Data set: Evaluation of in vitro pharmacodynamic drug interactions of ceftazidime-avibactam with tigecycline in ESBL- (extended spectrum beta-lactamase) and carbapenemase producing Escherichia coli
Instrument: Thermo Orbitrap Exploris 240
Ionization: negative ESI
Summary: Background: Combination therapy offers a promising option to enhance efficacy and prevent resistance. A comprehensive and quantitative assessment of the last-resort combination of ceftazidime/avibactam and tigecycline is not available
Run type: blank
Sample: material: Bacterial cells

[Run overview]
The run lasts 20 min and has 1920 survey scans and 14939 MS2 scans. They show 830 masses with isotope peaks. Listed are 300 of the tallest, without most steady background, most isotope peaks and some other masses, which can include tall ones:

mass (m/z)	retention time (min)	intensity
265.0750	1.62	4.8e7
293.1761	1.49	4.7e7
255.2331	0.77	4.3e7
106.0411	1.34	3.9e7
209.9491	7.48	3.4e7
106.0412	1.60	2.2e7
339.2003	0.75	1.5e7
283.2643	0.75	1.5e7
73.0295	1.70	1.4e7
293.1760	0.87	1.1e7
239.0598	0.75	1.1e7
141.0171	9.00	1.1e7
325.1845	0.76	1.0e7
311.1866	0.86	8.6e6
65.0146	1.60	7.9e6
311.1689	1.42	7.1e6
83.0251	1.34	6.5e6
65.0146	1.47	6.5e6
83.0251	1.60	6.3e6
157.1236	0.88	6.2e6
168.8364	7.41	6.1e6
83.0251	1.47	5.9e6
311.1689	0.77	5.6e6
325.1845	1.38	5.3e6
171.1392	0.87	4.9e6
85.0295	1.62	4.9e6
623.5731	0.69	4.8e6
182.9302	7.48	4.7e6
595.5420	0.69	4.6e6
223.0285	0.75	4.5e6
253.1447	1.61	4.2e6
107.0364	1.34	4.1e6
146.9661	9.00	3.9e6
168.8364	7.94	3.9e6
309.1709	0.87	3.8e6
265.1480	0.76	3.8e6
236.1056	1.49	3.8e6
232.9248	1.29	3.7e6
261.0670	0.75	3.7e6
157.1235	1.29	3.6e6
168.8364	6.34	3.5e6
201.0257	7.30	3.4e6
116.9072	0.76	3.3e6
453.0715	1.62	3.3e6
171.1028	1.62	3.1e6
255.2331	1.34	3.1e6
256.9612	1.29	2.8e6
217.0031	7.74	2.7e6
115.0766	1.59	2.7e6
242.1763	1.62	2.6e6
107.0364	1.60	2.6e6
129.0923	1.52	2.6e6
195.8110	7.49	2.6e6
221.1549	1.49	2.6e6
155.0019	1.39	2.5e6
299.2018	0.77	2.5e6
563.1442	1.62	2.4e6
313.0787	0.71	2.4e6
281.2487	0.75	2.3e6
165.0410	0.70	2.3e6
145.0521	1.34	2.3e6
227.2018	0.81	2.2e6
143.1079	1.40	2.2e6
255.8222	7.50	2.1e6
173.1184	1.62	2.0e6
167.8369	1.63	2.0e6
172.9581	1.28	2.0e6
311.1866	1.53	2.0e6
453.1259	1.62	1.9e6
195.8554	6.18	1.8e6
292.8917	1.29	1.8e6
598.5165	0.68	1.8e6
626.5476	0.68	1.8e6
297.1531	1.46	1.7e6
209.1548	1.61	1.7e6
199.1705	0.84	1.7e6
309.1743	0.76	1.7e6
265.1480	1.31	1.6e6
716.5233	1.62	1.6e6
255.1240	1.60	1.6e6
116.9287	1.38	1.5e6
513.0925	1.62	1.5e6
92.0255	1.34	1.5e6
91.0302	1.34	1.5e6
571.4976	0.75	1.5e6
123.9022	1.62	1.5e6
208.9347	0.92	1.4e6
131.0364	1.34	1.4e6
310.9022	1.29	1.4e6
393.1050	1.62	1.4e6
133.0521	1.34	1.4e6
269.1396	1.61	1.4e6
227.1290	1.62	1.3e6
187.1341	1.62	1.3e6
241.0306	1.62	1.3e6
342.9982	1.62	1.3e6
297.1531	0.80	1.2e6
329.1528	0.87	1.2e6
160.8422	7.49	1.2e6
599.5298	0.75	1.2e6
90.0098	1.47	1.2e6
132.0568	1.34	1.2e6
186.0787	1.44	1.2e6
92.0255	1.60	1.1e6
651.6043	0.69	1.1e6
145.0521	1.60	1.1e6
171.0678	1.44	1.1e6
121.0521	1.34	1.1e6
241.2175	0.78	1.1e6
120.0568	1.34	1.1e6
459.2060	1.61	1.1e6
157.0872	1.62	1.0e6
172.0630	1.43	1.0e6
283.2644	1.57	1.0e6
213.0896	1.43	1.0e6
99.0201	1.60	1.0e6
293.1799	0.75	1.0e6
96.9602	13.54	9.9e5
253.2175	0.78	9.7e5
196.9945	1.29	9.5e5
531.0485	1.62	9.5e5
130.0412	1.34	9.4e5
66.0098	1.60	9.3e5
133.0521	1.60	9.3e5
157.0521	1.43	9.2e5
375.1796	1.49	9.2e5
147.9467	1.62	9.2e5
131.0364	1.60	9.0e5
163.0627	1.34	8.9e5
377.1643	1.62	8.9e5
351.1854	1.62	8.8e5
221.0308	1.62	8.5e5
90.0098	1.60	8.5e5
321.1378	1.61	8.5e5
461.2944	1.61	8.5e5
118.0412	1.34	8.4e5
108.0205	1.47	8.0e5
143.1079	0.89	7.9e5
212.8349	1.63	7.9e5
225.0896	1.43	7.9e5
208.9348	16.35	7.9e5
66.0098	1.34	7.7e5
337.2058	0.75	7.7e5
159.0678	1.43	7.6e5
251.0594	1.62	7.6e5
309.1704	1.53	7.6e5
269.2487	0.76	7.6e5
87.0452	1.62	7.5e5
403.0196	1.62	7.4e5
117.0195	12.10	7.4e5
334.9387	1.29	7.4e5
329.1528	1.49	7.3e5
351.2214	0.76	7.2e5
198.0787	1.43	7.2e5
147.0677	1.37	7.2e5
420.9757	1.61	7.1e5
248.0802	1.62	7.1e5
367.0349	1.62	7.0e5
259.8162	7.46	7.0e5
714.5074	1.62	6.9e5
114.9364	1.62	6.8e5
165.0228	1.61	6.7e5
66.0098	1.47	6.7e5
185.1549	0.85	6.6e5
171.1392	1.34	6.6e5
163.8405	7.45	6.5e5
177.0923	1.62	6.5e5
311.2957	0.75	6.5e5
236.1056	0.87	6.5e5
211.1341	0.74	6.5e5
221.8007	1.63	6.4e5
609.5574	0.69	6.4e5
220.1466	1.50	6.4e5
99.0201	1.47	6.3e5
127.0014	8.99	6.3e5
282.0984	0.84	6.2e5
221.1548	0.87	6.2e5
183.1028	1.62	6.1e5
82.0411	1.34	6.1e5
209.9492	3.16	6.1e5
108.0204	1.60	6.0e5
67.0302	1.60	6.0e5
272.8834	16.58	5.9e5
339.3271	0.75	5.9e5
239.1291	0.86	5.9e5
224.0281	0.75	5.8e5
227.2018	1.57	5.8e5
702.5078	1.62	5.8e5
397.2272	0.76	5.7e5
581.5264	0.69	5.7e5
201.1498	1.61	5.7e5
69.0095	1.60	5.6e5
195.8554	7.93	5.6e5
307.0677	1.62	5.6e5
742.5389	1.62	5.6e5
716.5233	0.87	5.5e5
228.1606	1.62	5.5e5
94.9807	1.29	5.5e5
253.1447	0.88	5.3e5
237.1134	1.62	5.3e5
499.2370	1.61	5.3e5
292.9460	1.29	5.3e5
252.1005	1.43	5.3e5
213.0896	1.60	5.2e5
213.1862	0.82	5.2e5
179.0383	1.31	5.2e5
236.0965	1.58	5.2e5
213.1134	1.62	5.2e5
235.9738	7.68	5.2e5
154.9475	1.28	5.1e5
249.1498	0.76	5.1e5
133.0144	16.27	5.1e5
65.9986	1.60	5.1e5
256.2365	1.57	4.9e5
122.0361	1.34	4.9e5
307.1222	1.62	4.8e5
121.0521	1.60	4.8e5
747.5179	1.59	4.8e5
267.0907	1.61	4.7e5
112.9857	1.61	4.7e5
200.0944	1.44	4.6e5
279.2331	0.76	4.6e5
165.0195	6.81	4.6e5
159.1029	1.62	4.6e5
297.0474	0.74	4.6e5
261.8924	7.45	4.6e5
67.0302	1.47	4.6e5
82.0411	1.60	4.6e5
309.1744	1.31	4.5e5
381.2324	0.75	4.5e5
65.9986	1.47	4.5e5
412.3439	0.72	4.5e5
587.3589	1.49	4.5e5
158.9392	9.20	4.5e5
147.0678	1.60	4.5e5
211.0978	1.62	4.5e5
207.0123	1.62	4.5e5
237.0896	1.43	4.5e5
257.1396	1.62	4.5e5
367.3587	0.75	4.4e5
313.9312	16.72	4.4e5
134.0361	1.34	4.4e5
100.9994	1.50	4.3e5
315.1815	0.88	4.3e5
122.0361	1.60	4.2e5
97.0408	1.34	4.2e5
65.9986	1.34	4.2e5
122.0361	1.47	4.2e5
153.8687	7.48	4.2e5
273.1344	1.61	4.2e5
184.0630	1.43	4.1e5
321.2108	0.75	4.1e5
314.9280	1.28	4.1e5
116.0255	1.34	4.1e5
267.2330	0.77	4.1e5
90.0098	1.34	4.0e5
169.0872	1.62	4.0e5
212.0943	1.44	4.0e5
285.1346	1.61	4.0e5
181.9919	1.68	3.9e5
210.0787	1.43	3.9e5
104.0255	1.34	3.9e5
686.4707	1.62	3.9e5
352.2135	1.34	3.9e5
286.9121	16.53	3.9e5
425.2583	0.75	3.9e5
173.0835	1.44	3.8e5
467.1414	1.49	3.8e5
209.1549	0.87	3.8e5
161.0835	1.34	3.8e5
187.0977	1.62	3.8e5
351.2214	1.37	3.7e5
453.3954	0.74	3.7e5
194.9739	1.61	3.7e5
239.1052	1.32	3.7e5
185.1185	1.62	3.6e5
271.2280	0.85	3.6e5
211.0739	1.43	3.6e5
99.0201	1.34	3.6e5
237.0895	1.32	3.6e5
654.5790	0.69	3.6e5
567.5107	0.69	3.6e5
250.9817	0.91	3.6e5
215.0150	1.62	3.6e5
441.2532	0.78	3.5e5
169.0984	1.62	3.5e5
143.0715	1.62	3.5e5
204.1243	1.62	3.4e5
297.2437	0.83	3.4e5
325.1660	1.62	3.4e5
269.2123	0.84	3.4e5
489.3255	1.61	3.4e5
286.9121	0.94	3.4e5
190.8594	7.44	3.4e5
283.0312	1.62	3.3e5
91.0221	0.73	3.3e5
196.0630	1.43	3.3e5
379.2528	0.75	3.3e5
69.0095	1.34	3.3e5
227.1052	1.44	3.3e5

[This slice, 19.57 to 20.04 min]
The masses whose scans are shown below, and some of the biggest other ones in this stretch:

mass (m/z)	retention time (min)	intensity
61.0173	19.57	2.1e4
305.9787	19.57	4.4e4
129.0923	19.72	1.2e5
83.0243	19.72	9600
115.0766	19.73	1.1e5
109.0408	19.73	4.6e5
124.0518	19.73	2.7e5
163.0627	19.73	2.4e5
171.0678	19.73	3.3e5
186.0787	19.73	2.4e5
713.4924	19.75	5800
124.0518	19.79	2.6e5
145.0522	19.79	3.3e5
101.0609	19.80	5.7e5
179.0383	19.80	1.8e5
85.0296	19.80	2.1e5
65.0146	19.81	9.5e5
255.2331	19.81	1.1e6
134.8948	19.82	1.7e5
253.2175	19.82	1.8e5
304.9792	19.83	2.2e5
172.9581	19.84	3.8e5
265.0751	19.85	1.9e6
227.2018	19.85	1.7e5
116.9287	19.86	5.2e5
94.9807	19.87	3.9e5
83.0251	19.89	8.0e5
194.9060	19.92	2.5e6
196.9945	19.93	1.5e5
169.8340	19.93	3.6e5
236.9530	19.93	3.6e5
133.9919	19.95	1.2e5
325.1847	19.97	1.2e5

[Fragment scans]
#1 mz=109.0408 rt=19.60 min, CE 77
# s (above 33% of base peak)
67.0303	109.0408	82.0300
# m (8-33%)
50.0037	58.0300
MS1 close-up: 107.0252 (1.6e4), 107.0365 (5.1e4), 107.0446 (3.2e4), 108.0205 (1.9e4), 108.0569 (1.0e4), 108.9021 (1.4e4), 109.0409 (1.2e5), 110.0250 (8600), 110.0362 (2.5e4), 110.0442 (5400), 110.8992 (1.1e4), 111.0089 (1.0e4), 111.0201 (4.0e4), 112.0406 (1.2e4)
Likely formula C5H6N2O ([M-H]-, ion C5H5N2O-). Estimated probability 0.99.
Fragment ions: 50.0037 = C3N- (loss of C2H5NO); 67.0303 = C3H3N2- (loss of C2H2O); 82.0300 = C4H4NO- (loss of HCN); 109.0408 = precursor
Candidates for C5H6N2O [M-H]-, with the chance of each: N-[(Z)-2-cyanoethenyl]acetamide, CC(=O)NC=CC#N 0.31; N-(1-cyanoethenyl)acetamide, C=C(C#N)NC(C)=O 0.12; 1-Acetylimidazole, CC(=O)n1ccnc1 0.04; something else 0.53

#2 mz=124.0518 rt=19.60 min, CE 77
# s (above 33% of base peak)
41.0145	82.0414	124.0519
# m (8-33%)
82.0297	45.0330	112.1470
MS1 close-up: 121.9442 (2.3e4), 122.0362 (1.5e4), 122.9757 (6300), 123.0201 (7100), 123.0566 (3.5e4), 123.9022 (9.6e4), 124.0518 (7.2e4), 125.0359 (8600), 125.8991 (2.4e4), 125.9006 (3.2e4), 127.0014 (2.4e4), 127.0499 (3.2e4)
Ion formula C5H6N3O-; adduct and structure open. Estimated probability 1.00.
Fragment ions: 82.0297 = C4H4NO- (loss of CH2N2); 82.0414 = C3H4N3- (loss of C2H2O); 124.0519 = precursor

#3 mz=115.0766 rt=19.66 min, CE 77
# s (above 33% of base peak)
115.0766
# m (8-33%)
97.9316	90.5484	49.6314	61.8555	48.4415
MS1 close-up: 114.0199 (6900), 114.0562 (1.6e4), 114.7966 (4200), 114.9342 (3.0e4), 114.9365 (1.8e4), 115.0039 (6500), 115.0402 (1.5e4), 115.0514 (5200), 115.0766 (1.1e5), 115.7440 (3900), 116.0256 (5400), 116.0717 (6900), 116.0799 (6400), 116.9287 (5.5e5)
Ion formula C6H11O2-; adduct and structure open. A better scan would help confirm this.

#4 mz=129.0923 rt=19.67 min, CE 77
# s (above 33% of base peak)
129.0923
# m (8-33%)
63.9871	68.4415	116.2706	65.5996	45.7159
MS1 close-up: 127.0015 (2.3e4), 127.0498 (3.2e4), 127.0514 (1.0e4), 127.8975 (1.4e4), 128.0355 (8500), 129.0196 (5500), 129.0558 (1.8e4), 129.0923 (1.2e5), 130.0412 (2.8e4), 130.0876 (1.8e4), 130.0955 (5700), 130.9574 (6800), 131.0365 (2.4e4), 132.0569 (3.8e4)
Ion formula probably C7H13O2-. A better scan would help confirm this.

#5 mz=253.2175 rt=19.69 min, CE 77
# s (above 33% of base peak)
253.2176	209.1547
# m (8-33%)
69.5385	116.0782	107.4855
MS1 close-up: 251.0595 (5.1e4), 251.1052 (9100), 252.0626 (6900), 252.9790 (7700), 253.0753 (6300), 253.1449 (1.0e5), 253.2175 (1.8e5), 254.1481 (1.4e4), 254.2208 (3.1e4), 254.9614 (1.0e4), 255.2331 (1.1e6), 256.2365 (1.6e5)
Ion formula C16H29O2-; adduct and structure open. A better scan would help confirm this.

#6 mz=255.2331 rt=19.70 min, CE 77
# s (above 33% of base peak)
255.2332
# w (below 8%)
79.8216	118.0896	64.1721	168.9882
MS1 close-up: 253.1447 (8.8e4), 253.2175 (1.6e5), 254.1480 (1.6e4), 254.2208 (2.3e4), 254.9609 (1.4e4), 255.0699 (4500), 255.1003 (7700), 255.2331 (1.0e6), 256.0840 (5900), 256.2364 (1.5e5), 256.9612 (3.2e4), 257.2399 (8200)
Ion formula C16H31O2-; adduct and structure open. A better scan would help confirm this.

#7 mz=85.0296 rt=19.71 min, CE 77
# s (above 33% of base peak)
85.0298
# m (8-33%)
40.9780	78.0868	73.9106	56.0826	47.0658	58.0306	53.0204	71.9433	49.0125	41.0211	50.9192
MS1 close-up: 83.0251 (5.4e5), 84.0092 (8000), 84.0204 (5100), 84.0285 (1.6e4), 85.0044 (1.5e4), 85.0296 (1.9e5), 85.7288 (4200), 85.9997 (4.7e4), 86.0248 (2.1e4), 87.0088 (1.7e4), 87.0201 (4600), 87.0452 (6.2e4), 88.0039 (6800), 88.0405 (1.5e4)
Ion formula C4H5O2-; adduct and structure open. A better scan would help confirm this. Much of the strong signal is not assigned to this ion.

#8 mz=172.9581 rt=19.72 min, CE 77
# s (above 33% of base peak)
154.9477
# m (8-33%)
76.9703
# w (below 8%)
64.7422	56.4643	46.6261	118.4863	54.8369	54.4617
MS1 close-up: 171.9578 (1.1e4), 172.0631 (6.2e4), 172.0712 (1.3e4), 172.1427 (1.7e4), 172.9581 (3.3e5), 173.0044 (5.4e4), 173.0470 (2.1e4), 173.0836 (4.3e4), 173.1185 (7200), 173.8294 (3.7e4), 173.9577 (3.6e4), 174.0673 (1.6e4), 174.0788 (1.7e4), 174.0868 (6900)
Likely inorganic or metal-containing ion. A better scan would help confirm this. Estimated probability 0.78.

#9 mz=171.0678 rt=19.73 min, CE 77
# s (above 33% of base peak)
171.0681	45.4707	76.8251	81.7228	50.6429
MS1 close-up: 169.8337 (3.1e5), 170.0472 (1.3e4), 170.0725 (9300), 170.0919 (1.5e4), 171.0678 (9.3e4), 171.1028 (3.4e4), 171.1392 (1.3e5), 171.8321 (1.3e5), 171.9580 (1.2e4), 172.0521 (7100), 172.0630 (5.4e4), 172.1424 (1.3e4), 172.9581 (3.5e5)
Ion formula probably C9H7N4-. A better scan would help confirm this. Much of the strong signal is not assigned to this ion. The spectrum may be mixed.

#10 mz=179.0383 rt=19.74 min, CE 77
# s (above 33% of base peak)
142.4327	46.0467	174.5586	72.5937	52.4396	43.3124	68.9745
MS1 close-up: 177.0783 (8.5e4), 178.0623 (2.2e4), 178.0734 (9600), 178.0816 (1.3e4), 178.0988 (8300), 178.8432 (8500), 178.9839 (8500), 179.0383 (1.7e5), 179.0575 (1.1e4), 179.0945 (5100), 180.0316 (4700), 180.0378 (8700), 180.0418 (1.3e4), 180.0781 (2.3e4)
Ion formula C6H11O4S-; adduct and structure open. A better scan would help confirm this. Much of the strong signal is not assigned to this ion.

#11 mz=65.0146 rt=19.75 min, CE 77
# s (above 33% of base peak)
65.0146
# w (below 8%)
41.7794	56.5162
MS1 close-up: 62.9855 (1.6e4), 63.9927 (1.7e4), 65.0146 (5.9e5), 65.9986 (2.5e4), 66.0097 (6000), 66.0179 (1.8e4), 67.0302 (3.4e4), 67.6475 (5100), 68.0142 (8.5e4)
Ion formula C3HN2-; adduct and structure open. Possibly formed in the source.

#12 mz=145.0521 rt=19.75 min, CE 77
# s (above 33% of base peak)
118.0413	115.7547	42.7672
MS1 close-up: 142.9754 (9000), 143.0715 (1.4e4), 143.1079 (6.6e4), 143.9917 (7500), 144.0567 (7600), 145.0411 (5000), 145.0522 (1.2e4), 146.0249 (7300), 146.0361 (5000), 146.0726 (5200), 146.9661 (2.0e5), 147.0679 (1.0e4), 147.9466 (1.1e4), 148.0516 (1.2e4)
Ion formula C7H5N4-; adduct and structure open. A better scan would help confirm this. Much of the strong signal is not assigned to this ion.

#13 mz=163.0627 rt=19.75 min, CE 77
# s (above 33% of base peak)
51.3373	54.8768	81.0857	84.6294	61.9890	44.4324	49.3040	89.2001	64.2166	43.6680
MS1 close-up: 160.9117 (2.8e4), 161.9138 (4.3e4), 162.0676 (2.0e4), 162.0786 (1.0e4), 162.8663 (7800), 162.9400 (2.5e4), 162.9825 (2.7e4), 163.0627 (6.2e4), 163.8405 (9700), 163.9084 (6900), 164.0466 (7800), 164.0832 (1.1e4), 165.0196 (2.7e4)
Ion formula C7H7N4O-; adduct and structure open. A better scan would help confirm this. Much of the strong signal is not assigned to this ion. The spectrum may be mixed.

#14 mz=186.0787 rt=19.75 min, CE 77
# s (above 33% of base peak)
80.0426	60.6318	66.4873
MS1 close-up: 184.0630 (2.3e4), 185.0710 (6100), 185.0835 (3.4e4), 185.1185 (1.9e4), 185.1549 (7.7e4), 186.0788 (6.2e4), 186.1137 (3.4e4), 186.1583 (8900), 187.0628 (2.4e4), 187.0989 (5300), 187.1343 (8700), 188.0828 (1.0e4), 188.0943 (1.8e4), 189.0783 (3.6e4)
Ion formula probably C9H8N5-. A better scan would help confirm this. Much of the strong signal is not assigned to this ion.

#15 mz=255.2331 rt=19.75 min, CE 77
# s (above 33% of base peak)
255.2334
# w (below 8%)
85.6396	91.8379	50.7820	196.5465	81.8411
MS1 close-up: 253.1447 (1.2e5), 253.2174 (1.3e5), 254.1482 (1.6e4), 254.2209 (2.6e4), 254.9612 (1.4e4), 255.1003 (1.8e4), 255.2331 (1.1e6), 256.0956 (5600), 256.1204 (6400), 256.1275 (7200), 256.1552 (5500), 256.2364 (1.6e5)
Ion formula C16H31O2-; adduct and structure open. A better scan would help confirm this.

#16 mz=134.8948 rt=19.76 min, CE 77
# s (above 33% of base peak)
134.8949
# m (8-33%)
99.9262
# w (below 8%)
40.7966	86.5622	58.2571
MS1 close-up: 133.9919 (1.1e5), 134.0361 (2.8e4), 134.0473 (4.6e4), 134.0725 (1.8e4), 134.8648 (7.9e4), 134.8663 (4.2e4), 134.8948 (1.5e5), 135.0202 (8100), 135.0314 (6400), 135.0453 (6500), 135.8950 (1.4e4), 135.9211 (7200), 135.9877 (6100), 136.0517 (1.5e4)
Likely inorganic or metal-containing ion. A better scan would help confirm this. Estimated probability 0.77.

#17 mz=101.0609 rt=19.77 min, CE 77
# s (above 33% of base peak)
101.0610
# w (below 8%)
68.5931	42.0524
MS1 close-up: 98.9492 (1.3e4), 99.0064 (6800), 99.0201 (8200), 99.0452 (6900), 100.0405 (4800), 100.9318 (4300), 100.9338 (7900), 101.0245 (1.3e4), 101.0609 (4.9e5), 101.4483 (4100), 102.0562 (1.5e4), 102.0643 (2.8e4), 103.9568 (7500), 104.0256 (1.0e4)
Ion formula probably C5H9O2-. A better scan would help confirm this.

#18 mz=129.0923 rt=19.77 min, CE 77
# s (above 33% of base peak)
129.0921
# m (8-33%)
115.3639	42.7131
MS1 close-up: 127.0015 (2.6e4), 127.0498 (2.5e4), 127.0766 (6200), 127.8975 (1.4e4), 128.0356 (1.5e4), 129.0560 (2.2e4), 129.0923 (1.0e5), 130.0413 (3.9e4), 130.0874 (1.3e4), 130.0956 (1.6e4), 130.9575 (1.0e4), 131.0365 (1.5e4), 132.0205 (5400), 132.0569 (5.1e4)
Ion formula probably C7H13O2-. A better scan would help confirm this.

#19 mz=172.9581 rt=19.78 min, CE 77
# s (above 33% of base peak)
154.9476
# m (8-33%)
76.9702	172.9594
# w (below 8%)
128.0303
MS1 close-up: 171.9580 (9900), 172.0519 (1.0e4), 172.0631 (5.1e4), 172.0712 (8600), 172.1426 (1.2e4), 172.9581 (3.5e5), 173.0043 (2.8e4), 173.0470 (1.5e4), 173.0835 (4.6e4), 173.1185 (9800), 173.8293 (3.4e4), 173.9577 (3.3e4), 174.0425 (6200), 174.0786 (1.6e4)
Likely inorganic or metal-containing ion. Estimated probability 0.80.

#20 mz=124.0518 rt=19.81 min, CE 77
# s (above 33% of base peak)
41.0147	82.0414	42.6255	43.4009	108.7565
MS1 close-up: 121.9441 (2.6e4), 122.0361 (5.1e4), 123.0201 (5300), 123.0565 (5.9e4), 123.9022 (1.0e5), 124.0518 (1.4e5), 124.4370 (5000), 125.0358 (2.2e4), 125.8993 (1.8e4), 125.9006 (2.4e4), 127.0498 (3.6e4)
Likely formula C5H7N3O ([M-H]-, ion C5H6N3O-). A better scan would help confirm this. Estimated probability 0.87.
Fragment ions: 82.0414 = C3H4N3- (loss of C2H2O)

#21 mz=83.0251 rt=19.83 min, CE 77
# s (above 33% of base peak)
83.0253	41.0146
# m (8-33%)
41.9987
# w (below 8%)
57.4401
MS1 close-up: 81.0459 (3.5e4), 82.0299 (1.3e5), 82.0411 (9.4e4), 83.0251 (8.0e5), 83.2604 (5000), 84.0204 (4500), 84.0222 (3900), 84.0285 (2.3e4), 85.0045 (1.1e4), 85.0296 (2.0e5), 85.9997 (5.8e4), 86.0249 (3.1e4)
Likely formula C3H4N2O ([M-H]-, ion C3H3N2O-). Estimated probability 0.98.
Fragment ions: 41.9987 = CNO- (loss of C2H3N); 83.0253 = precursor
Candidates for C3H4N2O [M-H]-, with the chance of each: N-cyanoacetamide, CC(=O)NC#N 0.35; something else 0.65

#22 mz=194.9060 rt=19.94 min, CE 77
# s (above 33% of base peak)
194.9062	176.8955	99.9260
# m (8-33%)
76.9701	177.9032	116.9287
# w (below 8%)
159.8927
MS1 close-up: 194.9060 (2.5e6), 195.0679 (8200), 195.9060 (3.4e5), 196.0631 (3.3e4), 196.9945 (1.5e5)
Likely inorganic or metal-containing ion. Estimated probability 0.80.

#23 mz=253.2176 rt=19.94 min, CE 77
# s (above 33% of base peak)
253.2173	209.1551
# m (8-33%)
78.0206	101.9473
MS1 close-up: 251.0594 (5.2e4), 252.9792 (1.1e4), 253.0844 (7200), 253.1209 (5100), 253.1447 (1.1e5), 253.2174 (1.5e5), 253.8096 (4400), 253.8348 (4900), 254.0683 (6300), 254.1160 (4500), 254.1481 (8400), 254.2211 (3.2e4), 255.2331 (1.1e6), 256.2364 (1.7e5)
Likely formula C16H30O2 ([M-H]-, ion C16H29O2-). A better scan would help confirm this. Estimated probability 0.73.
Fragment ions: 209.1551 = C13H21O2- (loss of C3H8); 253.2173 = precursor

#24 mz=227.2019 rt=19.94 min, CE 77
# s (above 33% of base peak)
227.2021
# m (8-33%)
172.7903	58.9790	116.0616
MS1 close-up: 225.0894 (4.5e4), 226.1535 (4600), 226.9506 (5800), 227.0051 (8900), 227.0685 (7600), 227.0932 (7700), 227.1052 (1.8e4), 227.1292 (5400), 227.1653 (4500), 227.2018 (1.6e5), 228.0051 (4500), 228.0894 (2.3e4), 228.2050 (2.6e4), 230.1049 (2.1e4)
Ion formula probably C14H27O2-. A better scan would help confirm this.

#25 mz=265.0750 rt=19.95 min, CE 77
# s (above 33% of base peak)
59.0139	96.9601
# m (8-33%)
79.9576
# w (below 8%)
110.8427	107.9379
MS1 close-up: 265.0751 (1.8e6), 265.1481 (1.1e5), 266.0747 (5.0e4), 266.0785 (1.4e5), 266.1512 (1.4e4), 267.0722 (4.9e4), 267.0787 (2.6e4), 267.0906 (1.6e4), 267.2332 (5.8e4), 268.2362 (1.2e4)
Likely formula C10H18O6S ([M-H]-, ion C10H17O6S-). A better scan would help confirm this. Estimated probability 0.70.
Fragment ions: 59.0139 = C2H3O2-; 96.9601 = HO4S-

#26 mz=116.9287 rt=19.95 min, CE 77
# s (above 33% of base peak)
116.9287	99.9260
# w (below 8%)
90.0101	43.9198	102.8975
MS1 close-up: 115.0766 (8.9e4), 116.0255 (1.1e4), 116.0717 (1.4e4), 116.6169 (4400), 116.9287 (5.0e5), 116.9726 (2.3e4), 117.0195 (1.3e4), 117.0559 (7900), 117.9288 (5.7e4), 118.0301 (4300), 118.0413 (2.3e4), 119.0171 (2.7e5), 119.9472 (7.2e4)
Likely inorganic or metal-containing ion. Estimated probability 0.65.

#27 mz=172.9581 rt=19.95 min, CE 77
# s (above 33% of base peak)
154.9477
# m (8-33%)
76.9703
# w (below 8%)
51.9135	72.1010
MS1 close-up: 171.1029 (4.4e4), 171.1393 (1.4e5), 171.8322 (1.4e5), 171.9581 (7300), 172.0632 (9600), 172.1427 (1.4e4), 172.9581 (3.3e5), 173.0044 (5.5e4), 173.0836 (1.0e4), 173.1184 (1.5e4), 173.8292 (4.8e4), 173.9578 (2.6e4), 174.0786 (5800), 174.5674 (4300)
Likely inorganic or metal-containing ion. A better scan would help confirm this. Estimated probability 0.77.

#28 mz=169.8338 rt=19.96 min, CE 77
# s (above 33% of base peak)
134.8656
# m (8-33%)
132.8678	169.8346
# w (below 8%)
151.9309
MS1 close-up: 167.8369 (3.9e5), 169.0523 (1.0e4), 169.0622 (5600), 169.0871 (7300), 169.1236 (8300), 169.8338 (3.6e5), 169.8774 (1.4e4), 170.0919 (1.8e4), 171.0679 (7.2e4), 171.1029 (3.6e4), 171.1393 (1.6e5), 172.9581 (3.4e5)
Likely inorganic or metal-containing ion. A better scan would help confirm this. Estimated probability 0.78.

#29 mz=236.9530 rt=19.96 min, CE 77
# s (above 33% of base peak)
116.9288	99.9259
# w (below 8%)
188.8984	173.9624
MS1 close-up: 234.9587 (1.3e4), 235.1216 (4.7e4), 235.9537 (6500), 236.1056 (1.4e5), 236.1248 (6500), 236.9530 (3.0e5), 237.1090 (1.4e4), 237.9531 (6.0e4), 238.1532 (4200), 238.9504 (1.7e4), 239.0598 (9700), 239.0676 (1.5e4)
Likely inorganic or metal-containing ion. A better scan would help confirm this. Estimated probability 0.78.

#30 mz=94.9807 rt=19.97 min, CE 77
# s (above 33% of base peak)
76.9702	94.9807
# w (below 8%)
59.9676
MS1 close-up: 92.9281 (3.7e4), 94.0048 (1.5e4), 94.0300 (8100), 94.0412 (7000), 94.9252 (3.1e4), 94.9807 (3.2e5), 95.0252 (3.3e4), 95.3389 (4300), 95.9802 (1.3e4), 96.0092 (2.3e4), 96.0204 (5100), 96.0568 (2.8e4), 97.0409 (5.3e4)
Ion formula CH3O3S-; adduct and structure open. A better scan would help confirm this. Estimated probability 0.98.
Fragment ions: 76.9702 = CHO2S- (loss of H2O); 94.9807 = precursor
Candidates for CH4O3S [M-H]-, with the chance of each: Methanesulfonic acid, CS(=O)(=O)O 0.22; C=S(=O)(O)O 0.05; something else 0.73

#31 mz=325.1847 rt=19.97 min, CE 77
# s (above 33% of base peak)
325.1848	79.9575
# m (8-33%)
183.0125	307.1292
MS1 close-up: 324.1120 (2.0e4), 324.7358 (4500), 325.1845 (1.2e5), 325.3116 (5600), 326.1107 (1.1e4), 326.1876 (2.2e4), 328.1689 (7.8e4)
Likely formula C18H30O3S ([M-H]-, ion C18H29O3S-). Estimated probability 0.92. Likely class: Benzene and substituted derivatives. A better scan would help confirm this.
Fragment ions: 183.0125 = C8H7O3S-; 325.1848 = precursor
Candidates for C18H30O3S [M-H]-, with the chance of each: 4-dodecan-3-ylbenzenesulfonic acid, CCCCCCCCCC(CC)c1ccc(S(=O)(=O)O)cc1 0.12; 2-dodecan-3-ylbenzenesulfonic acid, CCCCCCCCCC(CC)c1ccccc1S(=O)(=O)O 0.05; 4-dodecan-2-ylbenzenesulfonic acid, CCCCCCCCCCC(C)c1ccc(S(=O)(=O)O)cc1 0.04; something else 0.79

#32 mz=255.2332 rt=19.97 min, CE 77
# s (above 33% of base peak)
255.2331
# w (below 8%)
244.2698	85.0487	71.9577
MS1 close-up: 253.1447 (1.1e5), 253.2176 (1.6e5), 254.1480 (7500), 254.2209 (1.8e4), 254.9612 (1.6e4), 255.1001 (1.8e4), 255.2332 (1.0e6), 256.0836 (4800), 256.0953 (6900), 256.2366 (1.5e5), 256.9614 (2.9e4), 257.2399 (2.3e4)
Ion formula C16H31O2-; adduct and structure open. A better scan would help confirm this.

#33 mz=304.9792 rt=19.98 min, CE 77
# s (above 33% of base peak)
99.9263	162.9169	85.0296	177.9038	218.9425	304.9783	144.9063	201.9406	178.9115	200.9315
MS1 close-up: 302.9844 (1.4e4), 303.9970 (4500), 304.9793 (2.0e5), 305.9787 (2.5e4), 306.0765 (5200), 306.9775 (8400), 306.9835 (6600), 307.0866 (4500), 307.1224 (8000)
Likely inorganic or metal-containing ion. Estimated probability 0.80.

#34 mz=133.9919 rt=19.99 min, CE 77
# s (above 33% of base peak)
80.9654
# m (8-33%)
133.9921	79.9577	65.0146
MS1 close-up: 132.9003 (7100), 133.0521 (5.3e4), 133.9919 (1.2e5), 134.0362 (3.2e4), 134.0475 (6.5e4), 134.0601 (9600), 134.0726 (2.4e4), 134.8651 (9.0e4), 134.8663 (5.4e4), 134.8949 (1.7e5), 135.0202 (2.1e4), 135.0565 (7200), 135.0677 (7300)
Tentatively 2-cyanoethanesulfonic acid, N#CCCS(=O)(=O)O or a related isomer (C3H5NO3S, [M-H]-). Estimated probability 0.51. Likely class: Organic sulfonic acids and derivatives. The spectrum may be mixed.
Fragment ions: 80.9654 = HO3S- (loss of C3H3N); 133.9921 = precursor
Candidates for C3H5NO3S [M-H]-, with the chance of each: 2-cyanoethanesulfonic acid, N#CCCS(=O)(=O)O 0.46; something else 0.54

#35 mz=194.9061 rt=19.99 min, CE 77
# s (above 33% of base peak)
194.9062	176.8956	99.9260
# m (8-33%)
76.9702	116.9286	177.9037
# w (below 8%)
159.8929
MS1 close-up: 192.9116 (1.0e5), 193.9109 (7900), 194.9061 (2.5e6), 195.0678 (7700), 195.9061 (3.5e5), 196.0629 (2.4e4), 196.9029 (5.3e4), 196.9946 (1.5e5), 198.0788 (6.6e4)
Likely inorganic or metal-containing ion. Estimated probability 0.80.

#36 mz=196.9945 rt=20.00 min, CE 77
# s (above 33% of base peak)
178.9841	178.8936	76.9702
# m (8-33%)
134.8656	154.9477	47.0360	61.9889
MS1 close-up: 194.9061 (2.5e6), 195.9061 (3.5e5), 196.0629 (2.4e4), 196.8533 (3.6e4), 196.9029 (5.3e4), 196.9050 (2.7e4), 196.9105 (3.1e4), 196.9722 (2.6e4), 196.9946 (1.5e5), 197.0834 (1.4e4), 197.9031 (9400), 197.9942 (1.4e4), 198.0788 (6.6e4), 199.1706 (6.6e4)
Likely inorganic or metal-containing ion. Estimated probability 0.80. The spectrum may be mixed.

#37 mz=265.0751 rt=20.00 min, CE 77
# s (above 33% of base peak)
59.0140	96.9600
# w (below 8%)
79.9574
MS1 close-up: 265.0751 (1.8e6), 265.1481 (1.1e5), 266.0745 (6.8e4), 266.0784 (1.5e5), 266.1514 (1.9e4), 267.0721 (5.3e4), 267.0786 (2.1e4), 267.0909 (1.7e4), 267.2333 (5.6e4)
Likely formula C10H18O6S ([M-H]-, ion C10H17O6S-). A better scan would help confirm this. Estimated probability 0.70.
Fragment ions: 59.0140 = C2H3O2-; 96.9600 = HO4S-

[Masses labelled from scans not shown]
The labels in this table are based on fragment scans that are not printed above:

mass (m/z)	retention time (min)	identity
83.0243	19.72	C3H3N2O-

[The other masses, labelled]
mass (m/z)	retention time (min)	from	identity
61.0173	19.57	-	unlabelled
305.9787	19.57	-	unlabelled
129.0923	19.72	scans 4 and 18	tentatively C7H13O2-
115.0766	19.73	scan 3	probably C6H11O2-
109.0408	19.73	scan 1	probably C5H6N2O [M-H]-
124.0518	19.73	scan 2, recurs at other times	C5H6N3O- (perhaps background, or a peak's tail)
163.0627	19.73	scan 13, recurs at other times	probably C7H7N4O- (the spectrum may be mixed) (perhaps background, or a peak's tail)
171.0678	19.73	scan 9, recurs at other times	tentatively C9H7N4- (the spectrum may be mixed) (perhaps background, or a peak's tail)
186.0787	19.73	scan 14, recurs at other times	tentatively C9H8N5- (the spectrum may be mixed) (perhaps background, or a peak's tail)
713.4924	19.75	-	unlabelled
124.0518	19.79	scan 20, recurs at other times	probably C5H7N3O [M-H]- (perhaps background, or a peak's tail)
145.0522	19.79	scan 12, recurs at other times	probably C7H5N4- (the spectrum may be mixed) (perhaps background, or a peak's tail)
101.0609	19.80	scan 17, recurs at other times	tentatively C5H9O2- (perhaps background, or a peak's tail)
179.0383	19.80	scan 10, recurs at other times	probably C6H11O4S- (the spectrum may be mixed) (perhaps background, or a peak's tail)
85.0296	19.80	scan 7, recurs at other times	probably C4H5O2- (the spectrum may be mixed) (perhaps background, or a peak's tail)
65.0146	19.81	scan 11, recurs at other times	probably C3HN2- (perhaps background, or a peak's tail)
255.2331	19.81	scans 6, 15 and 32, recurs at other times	probably C16H31O2- (perhaps background, or a peak's tail)
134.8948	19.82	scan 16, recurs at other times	probably an inorganic or metal-containing ion (perhaps background, or a peak's tail)
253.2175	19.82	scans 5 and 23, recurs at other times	probably C16H30O2 [M-H]- (perhaps background, or a peak's tail)
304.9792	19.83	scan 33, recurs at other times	probably an inorganic or metal-containing ion (perhaps background, or a peak's tail)
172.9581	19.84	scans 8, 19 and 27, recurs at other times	probably an inorganic or metal-containing ion (perhaps background, or a peak's tail)
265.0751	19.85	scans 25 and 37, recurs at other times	probably C10H18O6S [M-H]- (perhaps background, or a peak's tail)
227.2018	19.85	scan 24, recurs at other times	tentatively C14H27O2- (perhaps background, or a peak's tail)
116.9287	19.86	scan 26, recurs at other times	probably an inorganic or metal-containing ion (perhaps background, or a peak's tail)
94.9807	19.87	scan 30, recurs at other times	probably CH3O3S- (perhaps background, or a peak's tail)
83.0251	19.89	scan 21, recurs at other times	probably C3H4N2O [M-H]- (perhaps background, or a peak's tail)
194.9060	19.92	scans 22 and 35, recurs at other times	probably an inorganic or metal-containing ion (perhaps background, or a peak's tail)
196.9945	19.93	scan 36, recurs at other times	probably an inorganic or metal-containing ion (perhaps background, or a peak's tail)
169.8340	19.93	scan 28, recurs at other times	probably an inorganic or metal-containing ion (perhaps background, or a peak's tail)
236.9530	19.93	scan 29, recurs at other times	probably an inorganic or metal-containing ion (perhaps background, or a peak's tail)
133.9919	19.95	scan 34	tentatively 2-cyanoethanesulfonic acid or an isomer, C3H5NO3S [M-H]- (the spectrum may be mixed)
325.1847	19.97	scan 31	probably C18H30O3S [M-H]-